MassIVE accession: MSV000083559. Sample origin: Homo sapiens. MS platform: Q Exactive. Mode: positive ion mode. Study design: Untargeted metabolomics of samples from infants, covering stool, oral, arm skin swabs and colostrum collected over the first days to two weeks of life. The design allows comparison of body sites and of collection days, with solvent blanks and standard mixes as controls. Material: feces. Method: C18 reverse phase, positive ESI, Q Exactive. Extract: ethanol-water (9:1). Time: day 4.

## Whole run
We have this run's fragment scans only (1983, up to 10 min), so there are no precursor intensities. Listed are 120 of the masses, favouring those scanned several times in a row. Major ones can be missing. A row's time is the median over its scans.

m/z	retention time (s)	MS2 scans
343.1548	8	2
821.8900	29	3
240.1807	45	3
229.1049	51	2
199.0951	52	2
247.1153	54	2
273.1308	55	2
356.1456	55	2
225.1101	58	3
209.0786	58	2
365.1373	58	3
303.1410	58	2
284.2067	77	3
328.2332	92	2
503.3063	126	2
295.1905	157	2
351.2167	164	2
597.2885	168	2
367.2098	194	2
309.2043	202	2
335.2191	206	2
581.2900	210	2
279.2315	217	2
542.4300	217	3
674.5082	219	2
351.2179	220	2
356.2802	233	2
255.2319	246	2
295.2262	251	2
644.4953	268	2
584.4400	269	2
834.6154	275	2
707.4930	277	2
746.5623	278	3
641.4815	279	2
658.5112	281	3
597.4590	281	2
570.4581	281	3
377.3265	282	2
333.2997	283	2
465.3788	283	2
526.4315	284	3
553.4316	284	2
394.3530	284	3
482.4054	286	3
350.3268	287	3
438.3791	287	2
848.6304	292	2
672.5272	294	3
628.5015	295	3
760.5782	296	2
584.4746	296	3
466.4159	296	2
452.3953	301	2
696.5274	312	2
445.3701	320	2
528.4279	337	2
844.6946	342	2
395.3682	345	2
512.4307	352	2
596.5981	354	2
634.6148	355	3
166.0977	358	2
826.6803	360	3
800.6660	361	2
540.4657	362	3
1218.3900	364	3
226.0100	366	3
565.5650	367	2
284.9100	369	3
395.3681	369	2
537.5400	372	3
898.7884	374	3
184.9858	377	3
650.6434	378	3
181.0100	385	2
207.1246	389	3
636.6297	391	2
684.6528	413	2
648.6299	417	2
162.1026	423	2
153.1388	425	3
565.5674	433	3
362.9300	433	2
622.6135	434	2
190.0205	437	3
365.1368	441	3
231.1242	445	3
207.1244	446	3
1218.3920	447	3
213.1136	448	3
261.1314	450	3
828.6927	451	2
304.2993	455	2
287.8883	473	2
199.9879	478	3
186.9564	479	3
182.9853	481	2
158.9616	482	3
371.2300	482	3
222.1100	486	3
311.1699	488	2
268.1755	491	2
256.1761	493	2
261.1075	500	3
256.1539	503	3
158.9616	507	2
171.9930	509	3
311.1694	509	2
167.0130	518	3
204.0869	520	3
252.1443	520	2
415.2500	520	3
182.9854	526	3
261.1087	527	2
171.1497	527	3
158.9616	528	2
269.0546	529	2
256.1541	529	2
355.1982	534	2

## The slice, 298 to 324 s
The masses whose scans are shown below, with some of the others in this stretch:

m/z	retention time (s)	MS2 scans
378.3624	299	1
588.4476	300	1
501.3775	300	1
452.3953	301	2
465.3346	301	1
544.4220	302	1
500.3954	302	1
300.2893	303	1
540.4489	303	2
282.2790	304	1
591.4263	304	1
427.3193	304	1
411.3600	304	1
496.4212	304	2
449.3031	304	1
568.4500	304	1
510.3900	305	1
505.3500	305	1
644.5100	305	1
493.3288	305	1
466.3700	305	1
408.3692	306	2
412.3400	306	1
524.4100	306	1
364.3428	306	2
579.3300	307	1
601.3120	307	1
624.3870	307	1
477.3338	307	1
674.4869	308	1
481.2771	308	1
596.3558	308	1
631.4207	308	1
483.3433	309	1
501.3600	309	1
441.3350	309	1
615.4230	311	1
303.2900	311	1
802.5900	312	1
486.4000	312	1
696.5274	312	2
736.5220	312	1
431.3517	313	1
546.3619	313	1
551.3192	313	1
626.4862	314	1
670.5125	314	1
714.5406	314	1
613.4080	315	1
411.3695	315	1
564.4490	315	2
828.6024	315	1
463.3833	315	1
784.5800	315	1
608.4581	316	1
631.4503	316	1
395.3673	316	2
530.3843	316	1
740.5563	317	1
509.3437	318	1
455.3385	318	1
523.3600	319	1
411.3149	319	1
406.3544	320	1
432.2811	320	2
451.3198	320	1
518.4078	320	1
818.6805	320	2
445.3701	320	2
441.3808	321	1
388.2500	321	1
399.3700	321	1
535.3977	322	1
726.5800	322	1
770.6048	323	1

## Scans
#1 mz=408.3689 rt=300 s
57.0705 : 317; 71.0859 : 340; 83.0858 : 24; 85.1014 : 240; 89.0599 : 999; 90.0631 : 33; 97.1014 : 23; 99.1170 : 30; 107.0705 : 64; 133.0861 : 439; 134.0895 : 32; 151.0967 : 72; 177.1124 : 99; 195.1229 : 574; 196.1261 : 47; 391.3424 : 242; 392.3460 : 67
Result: [M+NH4]+ of C22H46O5; a weak lead is 2-[2-[2-(2-tetradecoxyethoxy)ethoxy]ethoxy]ethanol, CCCCCCCCCCCCCCOCCOCCOCCOCCO or something close to it. Confidence 0.69.
Peak formulas, by exact mass:
- 57.0705 = C4H9+
- 71.0859 = C5H11+
- 85.1014 = C6H13+
- 107.0705 = C4H11O3+
- 151.0967 = C6H15O4+
- 195.1229 = C8H19O5+
- 391.3424 = C22H47O5+

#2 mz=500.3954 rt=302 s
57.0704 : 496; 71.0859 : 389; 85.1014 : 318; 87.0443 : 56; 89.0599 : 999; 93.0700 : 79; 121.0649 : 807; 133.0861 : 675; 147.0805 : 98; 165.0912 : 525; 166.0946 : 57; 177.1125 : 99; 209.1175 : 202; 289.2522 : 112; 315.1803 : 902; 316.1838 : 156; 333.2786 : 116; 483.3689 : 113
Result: [M+NH4]+ of C28H50O6; a weak lead is CCCCCCCCCCCCc1ccc(OCCOCCOCCOCCOCCO)cc1 or something close to it. Confidence 0.51.
Structure candidates for C28H50O6 [M+NH4]+, most likely first:
- CCCCCCCCCCCCc1ccc(OCCOCCOCCOCCOCCO)cc1 0.17
- CCCCCCCCCC(C)(C)c1ccc(OCCOCCOCCOCCOCCO)cc1 (in silico) 0.05
- other 0.78
Peak formulas, by exact mass:
- 57.0704 = C4H9+
- 71.0859 = C5H11+
- 85.1014 = C6H13+
- 87.0443 = C4H7O2+
- 93.0700 = C7H9+
- 121.0649 = C8H9O+
- 147.0805 = C10H11O+
- 165.0912 = C10H13O2+
- 209.1175 = C12H17O3+
- 315.1803 = C16H27O6+
- 483.3689 = C28H51O6+

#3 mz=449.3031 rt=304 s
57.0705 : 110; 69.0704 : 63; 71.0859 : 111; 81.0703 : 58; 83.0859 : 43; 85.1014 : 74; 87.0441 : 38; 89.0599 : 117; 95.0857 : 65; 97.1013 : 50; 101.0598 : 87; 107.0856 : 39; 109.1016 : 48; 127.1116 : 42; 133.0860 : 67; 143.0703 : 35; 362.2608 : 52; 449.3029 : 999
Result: Likely formula C28H42O3 ([M+Na]+, ion C28H42NaO3+). This ion alone may not settle the call. Confidence 0.88.
Peak formulas, by exact mass:
- 57.0705 = C4H9+
- 69.0704 = C5H9+
- 71.0859 = C5H11+
- 81.0703 = C6H9+
- 83.0859 = C6H11+
- 85.1014 = C6H13+
- 87.0441 = C4H7O2+
- 95.0857 = C7H11+
- 97.1013 = C7H13+
- 101.0598 = C5H9O2+
- 107.0856 = C8H11+
- 109.1016 = C8H13+
- 127.1116 = C8H15O+
- 143.0703 = C7H11O3+
- 449.3029 = C28H42NaO3+ (precursor)

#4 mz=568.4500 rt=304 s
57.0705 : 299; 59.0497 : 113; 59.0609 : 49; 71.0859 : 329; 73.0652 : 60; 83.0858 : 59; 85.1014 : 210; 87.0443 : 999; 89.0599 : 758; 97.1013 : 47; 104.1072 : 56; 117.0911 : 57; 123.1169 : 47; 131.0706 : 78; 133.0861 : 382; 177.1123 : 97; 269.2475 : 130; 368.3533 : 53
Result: Small ions: 104.1072 C5H14NO+, 89.0599 C4H9O2+, 87.0443 C4H7O2+, 85.1014 C6H13+, 83.0858 C6H11+, 71.0859 C5H11+, 59.0497 C3H7O+, 57.0705 C4H9+.

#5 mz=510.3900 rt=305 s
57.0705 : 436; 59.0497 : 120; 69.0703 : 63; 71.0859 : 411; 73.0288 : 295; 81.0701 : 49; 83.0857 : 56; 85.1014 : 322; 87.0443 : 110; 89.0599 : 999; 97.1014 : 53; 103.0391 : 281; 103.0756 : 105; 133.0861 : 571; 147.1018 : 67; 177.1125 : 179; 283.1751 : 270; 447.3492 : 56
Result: Small ions: 103.0391 C4H7O3+, 97.1014 C7H13+, 89.0599 C4H9O2+, 87.0443 C4H7O2+, 85.1014 C6H13+, 83.0857 C6H11+, 73.0288 C3H5O2+, 71.0859 C5H11+, 69.0703 C5H9+, 59.0497 C3H7O+, 57.0705 C4H9+. Candidate ion formulas, none certain: C26H57NO6P+ 0.17.

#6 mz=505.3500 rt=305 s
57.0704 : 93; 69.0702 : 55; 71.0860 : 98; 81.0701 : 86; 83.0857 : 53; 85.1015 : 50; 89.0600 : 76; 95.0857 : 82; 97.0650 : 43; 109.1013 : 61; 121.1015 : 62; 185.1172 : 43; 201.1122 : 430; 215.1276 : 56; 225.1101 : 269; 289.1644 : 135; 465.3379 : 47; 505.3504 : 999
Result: Elutes with scan 2, and the two masses fit one molecule, C28H50O6, as [M+NH4]+ there and [M+Na]+ here. The ion is then C28H50NaO6+.
Peak formulas, by exact mass:
- 57.0704 = C4H9+
- 69.0702 = C5H9+
- 71.0860 = C5H11+
- 81.0701 = C6H9+
- 83.0857 = C6H11+
- 85.1015 = C6H13+
- 95.0857 = C7H11+
- 97.0650 = C6H9O+
- 109.1013 = C8H13+
- 121.1015 = C9H13+
- 185.1172 = C10H17O3+
- 201.1122 = C10H17O4+
- 215.1276 = C11H19O4+
- 225.1101 = C10H18NaO4+
- 505.3504 = C28H50NaO6+ (precursor)

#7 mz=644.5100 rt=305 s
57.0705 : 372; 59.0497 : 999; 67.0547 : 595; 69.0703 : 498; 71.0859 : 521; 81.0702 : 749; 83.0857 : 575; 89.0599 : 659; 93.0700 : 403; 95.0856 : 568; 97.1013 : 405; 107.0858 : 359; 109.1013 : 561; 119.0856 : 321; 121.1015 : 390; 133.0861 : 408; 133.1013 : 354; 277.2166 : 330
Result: Candidate ion formulas, none certain: C36H70NO8+ 0.52. Under C36H70NO8+: peaks explained: 277.2166 C18H29O2+, 121.1015 C9H13+, 119.0856 C9H11+, 109.1013 C8H13+, 107.0858 C8H11+, 97.1013 C7H13+, 95.0856 C7H11+, 93.0700 C7H9+, 83.0857 C6H11+, 81.0702 C6H9+, 71.0859 C5H11+, 69.0703 C5H9+, 67.0547 C5H7+, 59.0497 C3H7O+, 57.0705 C4H9+.

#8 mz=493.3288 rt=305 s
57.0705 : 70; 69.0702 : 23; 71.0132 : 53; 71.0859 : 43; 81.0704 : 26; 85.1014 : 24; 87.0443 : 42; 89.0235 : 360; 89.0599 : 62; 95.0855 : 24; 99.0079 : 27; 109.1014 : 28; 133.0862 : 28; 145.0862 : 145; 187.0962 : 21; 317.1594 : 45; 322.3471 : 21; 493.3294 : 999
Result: Ion formula probably C30H46NaO4+. A better scan would help confirm this. Confidence 0.84.
Structure candidates for C30H46O4 [M+Na]+, most likely first:
- enoxolone, CC1(C(=O)O)CCC2(C)CCC3(C)C(=CC(=O)C4C5(C)CCC(O)C(C)(C)C5CCC43C)C2C1 0.15
- other 0.85
Peak formulas, by exact mass:
- 57.0705 = C4H9+
- 69.0702 = C5H9+
- 71.0132 = C3H3O2+
- 71.0859 = C5H11+
- 81.0704 = C6H9+
- 85.1014 = C6H13+
- 87.0443 = C4H7O2+
- 89.0235 = C3H5O3+
- 95.0855 = C7H11+
- 99.0079 = C4H3O3+
- 109.1014 = C8H13+
- 145.0862 = C7H13O3+
- 187.0962 = C9H15O4+
- 493.3294 = C30H46NaO4+ (precursor)

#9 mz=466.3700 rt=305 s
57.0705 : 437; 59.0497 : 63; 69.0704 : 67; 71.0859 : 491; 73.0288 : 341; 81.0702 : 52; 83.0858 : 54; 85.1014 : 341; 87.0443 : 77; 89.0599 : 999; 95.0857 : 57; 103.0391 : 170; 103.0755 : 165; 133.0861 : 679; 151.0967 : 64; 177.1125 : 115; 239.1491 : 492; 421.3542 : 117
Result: Small ions: 103.0391 C4H7O3+, 95.0857 C7H11+, 89.0599 C4H9O2+, 87.0443 C4H7O2+, 85.1014 C6H13+, 83.0858 C6H11+, 81.0702 C6H9+, 73.0288 C3H5O2+, 71.0859 C5H11+, 69.0704 C5H9+, 59.0497 C3H7O+, 57.0705 C4H9+.

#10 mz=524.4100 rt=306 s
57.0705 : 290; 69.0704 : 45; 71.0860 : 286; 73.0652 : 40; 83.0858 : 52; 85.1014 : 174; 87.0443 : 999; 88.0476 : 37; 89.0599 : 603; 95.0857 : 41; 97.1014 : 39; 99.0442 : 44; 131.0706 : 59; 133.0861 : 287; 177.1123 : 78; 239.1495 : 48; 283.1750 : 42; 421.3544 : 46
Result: Small ions: 89.0599 C4H9O2+, 87.0443 C4H7O2+, 85.1014 C6H13+, 83.0858 C6H11+, 71.0860 C5H11+, 57.0705 C4H9+. Candidate ion formulas, none certain: C27H59NO6P+ 0.20.

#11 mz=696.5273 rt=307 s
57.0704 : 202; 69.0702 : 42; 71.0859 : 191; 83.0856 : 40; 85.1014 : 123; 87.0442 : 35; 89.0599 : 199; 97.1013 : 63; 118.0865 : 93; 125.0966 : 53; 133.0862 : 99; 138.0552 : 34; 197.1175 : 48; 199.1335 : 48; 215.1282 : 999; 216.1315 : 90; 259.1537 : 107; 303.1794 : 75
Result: Likely formula C36H70O11 ([M+NH4]+, ion C36H74NO11+). Confidence 0.78.
Structure candidates for C36H70O11 [M+NH4]+, most likely first:
- CCCCCCCCCCCCCOCCOCCOCCOCCOCCOCCOCCOC(=O)CCCCCCCC(=O)O (in silico) 0.12
- other 0.88
Peak formulas, by exact mass:
- 57.0704 = C4H9+
- 69.0702 = C5H9+
- 71.0859 = C5H11+
- 83.0856 = C6H11+
- 85.1014 = C6H13+
- 89.0599 = C4H9O2+
- 97.1013 = C7H13+
- 125.0966 = C8H13O+
- 197.1175 = C11H17O3+
- 199.1335 = C11H19O3+
- 215.1282 = C11H19O4+
- 259.1537 = C13H23O5+
- 303.1794 = C15H27O6+

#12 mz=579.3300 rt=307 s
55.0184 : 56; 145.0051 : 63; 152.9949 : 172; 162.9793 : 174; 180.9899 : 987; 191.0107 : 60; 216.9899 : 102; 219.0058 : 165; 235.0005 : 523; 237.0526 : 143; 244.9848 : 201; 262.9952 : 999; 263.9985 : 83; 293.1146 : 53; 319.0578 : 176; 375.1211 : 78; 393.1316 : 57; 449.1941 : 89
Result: Ion formula probably C28H52O10P+. Confidence 0.67.
Peak formulas, by exact mass:
- 55.0184 = C3H3O+
- 145.0051 = C5H6O3P+
- 152.9949 = C3H6O5P+
- 162.9793 = C4H4O5P+
- 180.9899 = C4H6O6P+
- 191.0107 = C6H8O5P+
- 216.9899 = C7H6O6P+
- 219.0058 = C7H8O6P+
- 235.0005 = C7H8O7P+
- 237.0526 = C8H14O6P+
- 244.9848 = C8H6O7P+
- 262.9952 = C8H8O8P+
- 293.1146 = C12H22O6P+
- 393.1316 = C16H26O9P+
- 449.1941 = C20H34O9P+

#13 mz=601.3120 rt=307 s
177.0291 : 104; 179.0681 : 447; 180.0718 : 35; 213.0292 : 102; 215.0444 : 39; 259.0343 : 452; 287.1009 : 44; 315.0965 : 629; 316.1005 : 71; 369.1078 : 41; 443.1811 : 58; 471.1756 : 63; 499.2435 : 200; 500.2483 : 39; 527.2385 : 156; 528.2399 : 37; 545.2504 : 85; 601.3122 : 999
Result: Likely formula C28H51O10P ([M+Na]+, ion C28H51NaO10P+). Confidence 0.83.
Peak formulas, by exact mass:
- 177.0291 = C4H11NaO4P+
- 179.0681 = C8H12NaO3+
- 213.0292 = C7H11NaO4P+
- 215.0444 = C7H13NaO4P+
- 259.0343 = C8H13NaO6P+
- 287.1009 = C11H21NaO5P+
- 315.0965 = C12H21NaO6P+
- 369.1078 = C15H23NaO7P+
- 443.1811 = C19H33NaO8P+
- 471.1756 = C20H33NaO9P+
- 527.2385 = C24H41NaO9P+
- 545.2504 = C24H43NaO10P+
- 601.3122 = C28H51NaO10P+ (precursor)

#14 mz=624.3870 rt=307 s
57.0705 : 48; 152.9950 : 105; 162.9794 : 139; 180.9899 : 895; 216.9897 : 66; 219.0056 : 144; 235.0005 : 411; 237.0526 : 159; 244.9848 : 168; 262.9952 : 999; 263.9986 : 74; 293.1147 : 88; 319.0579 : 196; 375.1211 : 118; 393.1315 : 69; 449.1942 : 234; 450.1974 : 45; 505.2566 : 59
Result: Ion formula probably C30H59NO10P+. Confidence 0.67.
Peak formulas, by exact mass:
- 57.0705 = C4H9+
- 152.9950 = C3H6O5P+
- 162.9794 = C4H4O5P+
- 180.9899 = C4H6O6P+
- 216.9897 = C7H6O6P+
- 219.0056 = C7H8O6P+
- 235.0005 = C7H8O7P+
- 237.0526 = C8H14O6P+
- 244.9848 = C8H6O7P+
- 262.9952 = C8H8O8P+
- 293.1147 = C12H22O6P+
- 319.0579 = C12H16O8P+

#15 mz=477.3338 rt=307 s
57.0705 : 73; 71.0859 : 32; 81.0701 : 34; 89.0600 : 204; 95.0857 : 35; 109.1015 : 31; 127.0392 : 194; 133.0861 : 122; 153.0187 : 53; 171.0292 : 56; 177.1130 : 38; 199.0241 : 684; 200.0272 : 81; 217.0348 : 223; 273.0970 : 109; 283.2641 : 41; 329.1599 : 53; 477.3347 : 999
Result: Small ions: 95.0857 C7H11+, 89.0600 C4H9O2+, 57.0705 C4H9+.

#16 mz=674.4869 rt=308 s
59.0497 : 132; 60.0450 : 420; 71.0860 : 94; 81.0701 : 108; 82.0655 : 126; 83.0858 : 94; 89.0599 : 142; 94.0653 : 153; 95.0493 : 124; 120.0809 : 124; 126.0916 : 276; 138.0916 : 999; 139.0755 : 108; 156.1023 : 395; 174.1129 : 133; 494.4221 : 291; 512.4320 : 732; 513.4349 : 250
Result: Neutral losses: C6H10O5 to 512.4320, C6H12O6 to 494.4221. Small ions: 120.0809 C8H10N+, 94.0653 C6H8N+, 89.0599 C4H9O2+, 83.0858 C6H11+, 82.0655 C5H8N+, 81.0701 C6H9+, 71.0860 C5H11+, 60.0450 C2H6NO+, 59.0497 C3H7O+. Candidate ion formulas, none certain: C36H68NO10+ 0.10.

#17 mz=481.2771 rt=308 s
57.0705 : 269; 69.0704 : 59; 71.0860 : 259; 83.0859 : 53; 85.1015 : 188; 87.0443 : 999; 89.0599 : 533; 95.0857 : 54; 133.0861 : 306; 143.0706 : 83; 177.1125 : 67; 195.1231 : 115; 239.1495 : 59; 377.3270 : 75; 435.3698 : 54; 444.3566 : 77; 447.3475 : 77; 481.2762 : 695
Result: Likely formula C24H42O8 ([M+Na]+, ion C24H42NaO8+). This ion alone may not settle the call. Confidence 0.85.
Peak formulas, by exact mass:
- 57.0705 = C4H9+
- 69.0704 = C5H9+
- 71.0860 = C5H11+
- 83.0859 = C6H11+
- 85.1015 = C6H13+
- 87.0443 = C4H7O2+
- 89.0599 = C4H9O2+
- 95.0857 = C7H11+
- 143.0706 = C7H11O3+
- 177.1125 = C8H17O4+
- 195.1231 = C8H19O5+
- 239.1495 = C10H23O6+
- 481.2762 = C24H42NaO8+ (precursor)

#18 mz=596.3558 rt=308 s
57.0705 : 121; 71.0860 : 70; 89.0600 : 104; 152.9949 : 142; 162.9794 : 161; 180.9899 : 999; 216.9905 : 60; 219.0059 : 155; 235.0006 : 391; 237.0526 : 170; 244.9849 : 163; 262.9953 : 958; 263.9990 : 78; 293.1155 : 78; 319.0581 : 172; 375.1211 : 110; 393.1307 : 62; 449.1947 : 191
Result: Appears at about the same time as scan 13, and together they fit one molecule, C28H51O10P, as [M+Na]+ there and [M+NH4]+ here. That would make the ion C28H55NO10P+.
Structure candidates for C28H51O10P [M+NH4]+, most likely first:
- CCCCOC(=O)CC(C(=O)OCCCC)P(=O)(OCCCC)C(CC(=O)OCCCC)C(=O)OCCCC (in silico) 0.16
- other 0.84
Peak formulas, by exact mass:
- 57.0705 = C4H9+
- 71.0860 = C5H11+
- 89.0600 = C4H9O2+
- 152.9949 = C3H6O5P+
- 162.9794 = C4H4O5P+
- 180.9899 = C4H6O6P+
- 216.9905 = C7H6O6P+
- 219.0059 = C7H8O6P+
- 235.0006 = C7H8O7P+
- 237.0526 = C8H14O6P+
- 244.9849 = C8H6O7P+
- 262.9953 = C8H8O8P+
- 293.1155 = C12H22O6P+
- 319.0581 = C12H16O8P+

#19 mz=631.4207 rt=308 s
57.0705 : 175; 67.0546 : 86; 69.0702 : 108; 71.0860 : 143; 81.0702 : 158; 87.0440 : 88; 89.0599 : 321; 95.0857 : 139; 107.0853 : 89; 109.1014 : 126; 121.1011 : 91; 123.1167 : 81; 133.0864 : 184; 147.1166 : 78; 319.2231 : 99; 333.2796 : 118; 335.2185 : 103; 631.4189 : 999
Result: Small ions: 147.1166 C11H15+, 123.1167 C9H15+, 121.1011 C9H13+, 109.1014 C8H13+, 107.0853 C8H11+, 95.0857 C7H11+, 89.0599 C4H9O2+, 87.0440 C4H7O2+, 81.0702 C6H9+, 71.0860 C5H11+, 69.0702 C5H9+, 67.0546 C5H7+, 57.0705 C4H9+.

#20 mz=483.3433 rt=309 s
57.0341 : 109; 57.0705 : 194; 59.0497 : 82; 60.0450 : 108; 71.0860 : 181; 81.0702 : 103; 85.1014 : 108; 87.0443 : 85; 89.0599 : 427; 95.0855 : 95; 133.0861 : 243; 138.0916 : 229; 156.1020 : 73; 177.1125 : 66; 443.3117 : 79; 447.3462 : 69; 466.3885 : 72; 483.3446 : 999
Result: Ion formula probably C26H47N2O6+. The call may need more than this one scan. Confidence 0.62.
Structure candidates for C26H43NO6 [M+NH4]+, most likely first:
- glycohyocholic acid, CC(CCC(=O)NCC(=O)O)C1CCC2C3C(O)C(O)C4CC(O)CCC4(C)C3CCC12C 0.08
- CC(CCC(=O)NCC(=O)O)C1CCC2C3(O)CCC4CC(O)CCC4(C)C3CC(O)C12C 0.04
- glycocholic acid, CC(CCC(=O)NCC(=O)O)C1CCC2C3C(O)CC4CC(O)CCC4(C)C3CC(O)C12C 0.03
- other 0.85
Peak formulas, by exact mass:
- 57.0341 = C3H5O+
- 57.0705 = C4H9+
- 59.0497 = C3H7O+
- 60.0450 = C2H6NO+
- 71.0860 = C5H11+
- 81.0702 = C6H9+
- 85.1014 = C6H13+
- 87.0443 = C4H7O2+
- 95.0855 = C7H11+
- 138.0916 = C8H12NO+
- 156.1020 = C8H14NO2+
- 443.3117 = C23H43N2O6+
- 483.3446 = C26H47N2O6+ (precursor)

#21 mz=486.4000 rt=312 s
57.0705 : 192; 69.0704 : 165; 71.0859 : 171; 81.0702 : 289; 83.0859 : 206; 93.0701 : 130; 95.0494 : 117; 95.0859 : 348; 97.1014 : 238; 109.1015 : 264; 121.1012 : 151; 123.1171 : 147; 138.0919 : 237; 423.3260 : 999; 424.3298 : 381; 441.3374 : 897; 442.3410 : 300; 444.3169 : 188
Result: Small ions: 123.1171 C9H15+, 121.1012 C9H13+, 109.1015 C8H13+, 97.1014 C7H13+, 95.0859 C7H11+, 93.0701 C7H9+, 83.0859 C6H11+, 81.0702 C6H9+, 71.0859 C5H11+, 69.0704 C5H9+, 57.0705 C4H9+.

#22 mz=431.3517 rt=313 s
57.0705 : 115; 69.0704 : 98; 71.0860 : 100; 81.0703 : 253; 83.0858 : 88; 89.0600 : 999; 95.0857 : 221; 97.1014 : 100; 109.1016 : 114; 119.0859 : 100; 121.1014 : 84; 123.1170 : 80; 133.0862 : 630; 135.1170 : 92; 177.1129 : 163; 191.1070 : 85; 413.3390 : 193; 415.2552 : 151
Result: Likely formula C28H46O3 ([M+H]+, ion C28H47O3+). Confidence 0.76.
Peak formulas, by exact mass:
- 57.0705 = C4H9+
- 69.0704 = C5H9+
- 71.0860 = C5H11+
- 81.0703 = C6H9+
- 83.0858 = C6H11+
- 95.0857 = C7H11+
- 97.1014 = C7H13+
- 109.1016 = C8H13+
- 119.0859 = C9H11+
- 121.1014 = C9H13+
- 123.1170 = C9H15+
- 135.1170 = C10H15+
- 191.1070 = C12H15O2+

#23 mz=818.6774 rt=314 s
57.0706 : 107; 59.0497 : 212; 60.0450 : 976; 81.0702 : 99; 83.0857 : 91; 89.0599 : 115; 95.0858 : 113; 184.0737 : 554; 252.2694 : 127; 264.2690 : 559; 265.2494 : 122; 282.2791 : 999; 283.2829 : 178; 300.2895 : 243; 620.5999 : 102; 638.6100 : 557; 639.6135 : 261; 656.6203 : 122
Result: Small ions: 95.0858 C7H11+, 89.0599 C4H9O2+, 83.0857 C6H11+, 81.0702 C6H9+, 60.0450 C2H6NO+, 59.0497 C3H7O+, 57.0706 C4H9+. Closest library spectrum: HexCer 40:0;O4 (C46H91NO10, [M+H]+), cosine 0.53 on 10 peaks; too weak to name it.

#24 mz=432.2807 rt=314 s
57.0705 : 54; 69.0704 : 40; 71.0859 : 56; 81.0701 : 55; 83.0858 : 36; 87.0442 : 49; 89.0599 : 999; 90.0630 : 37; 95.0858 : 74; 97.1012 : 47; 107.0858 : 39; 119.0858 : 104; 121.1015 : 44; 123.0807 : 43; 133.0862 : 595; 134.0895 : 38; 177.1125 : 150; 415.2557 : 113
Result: [M+NH4]+ of C18H38O10, probably Nonaethylene glycol, OCCOCCOCCOCCOCCOCCOCCOCCOCCO. Confidence 0.84.
Structure candidates for C18H38O10 [M+NH4]+, most likely first:
- Nonaethylene glycol, OCCOCCOCCOCCOCCOCCOCCOCCOCCO 0.84
- other 0.16
Peak formulas, by exact mass:
- 57.0705 = C4H9+
- 71.0859 = C5H11+
- 81.0701 = C6H9+
- 87.0442 = C4H7O2+
- 89.0599 = C4H9O2+ (*CCOCCO)
- 95.0858 = C7H11+
- 97.1012 = C7H13+
- 119.0858 = C9H11+
- 121.1015 = C9H13+
- 123.0807 = C8H11O+
- 177.1125 = C8H17O4+ (*CCOCCOCCOCCO)
- 415.2557 = C18H39O10+

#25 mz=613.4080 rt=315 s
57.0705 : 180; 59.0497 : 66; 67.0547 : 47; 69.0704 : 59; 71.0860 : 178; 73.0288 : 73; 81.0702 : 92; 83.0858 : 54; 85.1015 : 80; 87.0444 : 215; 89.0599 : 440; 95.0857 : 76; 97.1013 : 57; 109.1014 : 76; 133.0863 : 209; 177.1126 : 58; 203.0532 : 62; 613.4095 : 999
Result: Likely formula C35H58O7 ([M+Na]+, ion C35H58NaO7+). This ion alone may not settle the call. Confidence 0.79.
Peak formulas, by exact mass:
- 57.0705 = C4H9+
- 59.0497 = C3H7O+
- 67.0547 = C5H7+
- 69.0704 = C5H9+
- 71.0860 = C5H11+
- 73.0288 = C3H5O2+
- 81.0702 = C6H9+
- 83.0858 = C6H11+
- 85.1015 = C6H13+
- 87.0444 = C4H7O2+
- 95.0857 = C7H11+
- 97.1013 = C7H13+
- 109.1014 = C8H13+
- 203.0532 = C6H12NaO6+
- 613.4095 = C35H58NaO7+ (precursor)

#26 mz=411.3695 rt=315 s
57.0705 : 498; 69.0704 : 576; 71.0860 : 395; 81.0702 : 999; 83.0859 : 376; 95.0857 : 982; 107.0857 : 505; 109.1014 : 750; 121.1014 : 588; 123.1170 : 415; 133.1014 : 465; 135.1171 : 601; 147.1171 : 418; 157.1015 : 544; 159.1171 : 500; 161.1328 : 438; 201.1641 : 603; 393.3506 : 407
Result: Small ions: 161.1328 C12H17+, 159.1171 C12H15+, 157.1015 C12H13+, 147.1171 C11H15+, 135.1171 C10H15+, 123.1170 C9H15+, 121.1014 C9H13+, 109.1014 C8H13+, 107.0857 C8H11+, 95.0857 C7H11+, 83.0859 C6H11+, 81.0702 C6H9+, 71.0860 C5H11+, 69.0704 C5H9+, 57.0705 C4H9+. Candidate ion formulas, none certain: C23H47N4O2+ 0.18. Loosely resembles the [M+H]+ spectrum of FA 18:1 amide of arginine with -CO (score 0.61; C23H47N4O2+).

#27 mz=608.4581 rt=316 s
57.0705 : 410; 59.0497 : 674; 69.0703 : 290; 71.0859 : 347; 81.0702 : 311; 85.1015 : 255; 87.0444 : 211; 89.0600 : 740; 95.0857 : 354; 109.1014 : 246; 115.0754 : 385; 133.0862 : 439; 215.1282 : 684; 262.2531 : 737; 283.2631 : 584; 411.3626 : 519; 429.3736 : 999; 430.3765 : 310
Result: Small ions: 109.1014 C8H13+, 95.0857 C7H11+, 89.0600 C4H9O2+, 87.0444 C4H7O2+, 85.1015 C6H13+, 81.0702 C6H9+, 71.0859 C5H11+, 69.0703 C5H9+, 59.0497 C3H7O+, 57.0705 C4H9+.

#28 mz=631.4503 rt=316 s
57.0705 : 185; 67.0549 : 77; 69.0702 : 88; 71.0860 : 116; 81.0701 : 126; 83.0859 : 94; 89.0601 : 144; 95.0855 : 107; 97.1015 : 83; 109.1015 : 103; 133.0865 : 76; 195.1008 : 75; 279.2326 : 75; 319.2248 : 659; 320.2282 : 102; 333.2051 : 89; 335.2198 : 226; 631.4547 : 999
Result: Small ions: 109.1015 C8H13+, 97.1015 C7H13+, 95.0855 C7H11+, 89.0601 C4H9O2+, 83.0859 C6H11+, 81.0701 C6H9+, 71.0860 C5H11+, 69.0702 C5H9+, 67.0549 C5H7+, 57.0705 C4H9+.

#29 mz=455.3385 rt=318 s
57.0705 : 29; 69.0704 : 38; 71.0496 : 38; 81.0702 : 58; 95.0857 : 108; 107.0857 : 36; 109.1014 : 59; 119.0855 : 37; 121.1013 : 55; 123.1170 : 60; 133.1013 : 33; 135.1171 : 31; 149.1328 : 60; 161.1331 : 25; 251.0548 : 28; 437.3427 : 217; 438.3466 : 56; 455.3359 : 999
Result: Small ions: 161.1331 C12H17+, 149.1328 C11H17+, 135.1171 C10H15+, 123.1170 C9H15+, 121.1013 C9H13+, 119.0855 C9H11+, 109.1014 C8H13+, 107.0857 C8H11+, 95.0857 C7H11+, 81.0702 C6H9+, 71.0496 C4H7O+, 69.0704 C5H9+, 57.0705 C4H9+.

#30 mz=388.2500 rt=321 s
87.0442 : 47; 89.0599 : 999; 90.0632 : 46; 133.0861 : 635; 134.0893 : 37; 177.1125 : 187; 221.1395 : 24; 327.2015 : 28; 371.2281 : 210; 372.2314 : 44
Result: Small ions: 89.0599 C4H9O2+. Candidate ion formulas, none certain: C20H38NO4S+ 0.46.

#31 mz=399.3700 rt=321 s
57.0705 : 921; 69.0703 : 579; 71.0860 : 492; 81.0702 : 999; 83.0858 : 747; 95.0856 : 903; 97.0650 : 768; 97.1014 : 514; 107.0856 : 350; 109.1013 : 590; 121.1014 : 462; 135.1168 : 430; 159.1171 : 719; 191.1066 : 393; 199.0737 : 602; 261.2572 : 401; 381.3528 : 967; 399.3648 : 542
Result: Small ions: 159.1171 C12H15+, 135.1168 C10H15+, 121.1014 C9H13+, 109.1013 C8H13+, 107.0856 C8H11+, 97.1014 C7H13+, 95.0856 C7H11+, 83.0858 C6H11+, 81.0702 C6H9+, 71.0860 C5H11+, 69.0703 C5H9+, 57.0705 C4H9+.

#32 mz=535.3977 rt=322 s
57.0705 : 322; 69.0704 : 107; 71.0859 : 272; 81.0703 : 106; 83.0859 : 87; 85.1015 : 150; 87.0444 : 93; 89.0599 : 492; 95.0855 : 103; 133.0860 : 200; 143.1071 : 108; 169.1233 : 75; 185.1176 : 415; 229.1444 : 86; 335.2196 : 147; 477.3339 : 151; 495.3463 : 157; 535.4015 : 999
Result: Small ions: 169.1233 C10H17O2+, 95.0855 C7H11+, 89.0599 C4H9O2+, 87.0444 C4H7O2+, 85.1015 C6H13+, 83.0859 C6H11+, 81.0703 C6H9+, 71.0859 C5H11+, 69.0704 C5H9+, 57.0705 C4H9+.

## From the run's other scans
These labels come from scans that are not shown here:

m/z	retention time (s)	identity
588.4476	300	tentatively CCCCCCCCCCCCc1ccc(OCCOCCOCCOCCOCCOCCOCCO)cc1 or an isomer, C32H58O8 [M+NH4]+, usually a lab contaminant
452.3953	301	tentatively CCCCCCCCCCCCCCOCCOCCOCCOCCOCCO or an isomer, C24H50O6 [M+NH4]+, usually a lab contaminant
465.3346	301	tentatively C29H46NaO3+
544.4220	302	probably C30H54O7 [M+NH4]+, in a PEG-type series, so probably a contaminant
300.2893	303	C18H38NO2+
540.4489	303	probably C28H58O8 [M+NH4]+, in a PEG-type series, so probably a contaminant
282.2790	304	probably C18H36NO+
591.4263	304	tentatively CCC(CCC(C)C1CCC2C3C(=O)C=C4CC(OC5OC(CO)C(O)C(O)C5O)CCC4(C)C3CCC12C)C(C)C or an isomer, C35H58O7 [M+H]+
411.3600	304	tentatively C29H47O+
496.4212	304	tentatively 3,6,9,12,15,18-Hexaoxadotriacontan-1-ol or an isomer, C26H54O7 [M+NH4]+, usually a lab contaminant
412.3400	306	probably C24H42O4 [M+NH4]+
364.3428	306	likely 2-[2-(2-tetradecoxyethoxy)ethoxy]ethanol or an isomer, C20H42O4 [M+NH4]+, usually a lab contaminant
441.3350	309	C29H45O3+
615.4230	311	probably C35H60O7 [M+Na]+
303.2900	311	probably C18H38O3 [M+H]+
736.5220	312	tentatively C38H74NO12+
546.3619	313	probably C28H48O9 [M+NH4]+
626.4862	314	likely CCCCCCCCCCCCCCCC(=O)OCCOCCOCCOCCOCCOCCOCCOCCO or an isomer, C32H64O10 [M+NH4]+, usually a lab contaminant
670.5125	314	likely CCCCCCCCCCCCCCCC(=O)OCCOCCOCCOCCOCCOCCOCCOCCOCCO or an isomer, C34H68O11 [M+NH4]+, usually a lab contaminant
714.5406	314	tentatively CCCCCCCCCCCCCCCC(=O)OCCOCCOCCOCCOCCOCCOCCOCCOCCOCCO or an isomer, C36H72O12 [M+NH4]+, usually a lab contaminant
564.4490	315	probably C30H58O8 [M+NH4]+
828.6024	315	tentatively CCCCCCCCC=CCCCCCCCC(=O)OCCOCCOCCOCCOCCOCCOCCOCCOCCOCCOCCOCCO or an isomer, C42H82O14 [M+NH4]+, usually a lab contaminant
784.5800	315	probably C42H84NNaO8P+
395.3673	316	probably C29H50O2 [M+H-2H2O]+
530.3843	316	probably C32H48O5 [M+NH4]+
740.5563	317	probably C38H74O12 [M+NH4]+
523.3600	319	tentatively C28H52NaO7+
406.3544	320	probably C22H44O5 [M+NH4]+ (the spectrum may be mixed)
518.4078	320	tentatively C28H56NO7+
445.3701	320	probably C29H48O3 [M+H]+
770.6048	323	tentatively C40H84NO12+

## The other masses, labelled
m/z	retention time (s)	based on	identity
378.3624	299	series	likely an ethoxylated polymer, one of a series 44.026 Da apart in neutral mass
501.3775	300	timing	probably [M+Na]+ of the molecule that gives 496.4212 (tentatively 3,6,9,12,15,18-Hexaoxadotriacontan-1-ol or an isomer), usually a lab contaminant
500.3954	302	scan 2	tentatively CCCCCCCCCCCCc1ccc(OCCOCCOCCOCCOCCO)cc1 or an isomer, C28H50O6 [M+NH4]+, usually a lab contaminant
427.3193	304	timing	probably [M+H]+ of the molecule that gives 449.3031 (C28H42O3)
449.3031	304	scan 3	probably C28H42O3 [M+Na]+
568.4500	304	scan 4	unknown
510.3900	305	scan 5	unknown
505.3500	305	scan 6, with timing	probably [M+Na]+ of the molecule that gives 500.3954 (tentatively CCCCCCCCCCCCc1ccc(OCCOCCOCCOCCOCCO)cc1 or an isomer), usually a lab contaminant
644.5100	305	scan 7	unknown
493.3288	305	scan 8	tentatively C30H46NaO4+
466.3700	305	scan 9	unknown
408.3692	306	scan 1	tentatively 2-[2-[2-(2-tetradecoxyethoxy)ethoxy]ethoxy]ethanol or an isomer, C22H46O5 [M+NH4]+, usually a lab contaminant
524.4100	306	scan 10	unknown
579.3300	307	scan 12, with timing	probably [M+H]+ of the molecule that gives 596.3558 (C28H51O10P)
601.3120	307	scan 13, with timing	probably [M+Na]+ of the molecule that gives 596.3558 (C28H51O10P)
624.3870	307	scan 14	tentatively C30H59NO10P+
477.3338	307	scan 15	unknown
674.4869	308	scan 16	unknown
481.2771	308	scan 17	probably C24H42O8 [M+Na]+
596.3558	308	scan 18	probably C28H51O10P [M+NH4]+
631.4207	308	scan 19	unknown
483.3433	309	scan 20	tentatively C26H47N2O6+
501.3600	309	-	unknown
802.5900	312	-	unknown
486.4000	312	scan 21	unknown
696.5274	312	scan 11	probably C36H70O11 [M+NH4]+
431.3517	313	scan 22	probably C28H46O3 [M+H]+
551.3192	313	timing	probably [M+Na]+ of the molecule that gives 546.3619 (C28H48O9)
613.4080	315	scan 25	probably C35H58O7 [M+Na]+
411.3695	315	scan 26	unknown
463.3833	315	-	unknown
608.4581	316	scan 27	unknown
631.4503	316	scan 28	unknown
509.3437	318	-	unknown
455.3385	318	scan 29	unknown
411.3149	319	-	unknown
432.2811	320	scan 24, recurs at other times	likely Nonaethylene glycol, C18H38O10 [M+NH4]+, usually a lab contaminant (perhaps background, or a peak's tail)
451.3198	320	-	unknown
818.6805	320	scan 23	unknown
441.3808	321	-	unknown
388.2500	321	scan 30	unknown
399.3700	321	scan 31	unknown
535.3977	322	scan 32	unknown
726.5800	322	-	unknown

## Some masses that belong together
- At 302 s, 2 masses probably come from one molecule, tentatively CCCCCCCCCCCCc1ccc(OCCOCCOCCOCCOCCO)cc1 or an isomer (C28H50O6), usually a lab contaminant: 500.3954 [M+NH4]+ and 505.3500 [M+Na]+.
- At 304 s, 2 masses probably come from one molecule, tentatively 3,6,9,12,15,18-Hexaoxadotriacontan-1-ol or an isomer (C26H54O7), usually a lab contaminant: 496.4212 [M+NH4]+ and 501.3775 [M+Na]+.
- At 304 s, 2 masses probably come from one molecule, C28H42O3: 449.3031 [M+Na]+ and 427.3193 [M+H]+.
- At 308 s, 3 masses probably come from one molecule, C28H51O10P: 596.3558 [M+NH4]+, 579.3300 [M+H]+ and 601.3120 [M+Na]+.
- At 313 s, 2 masses probably come from one molecule, C28H48O9: 546.3619 [M+NH4]+ and 551.3192 [M+Na]+.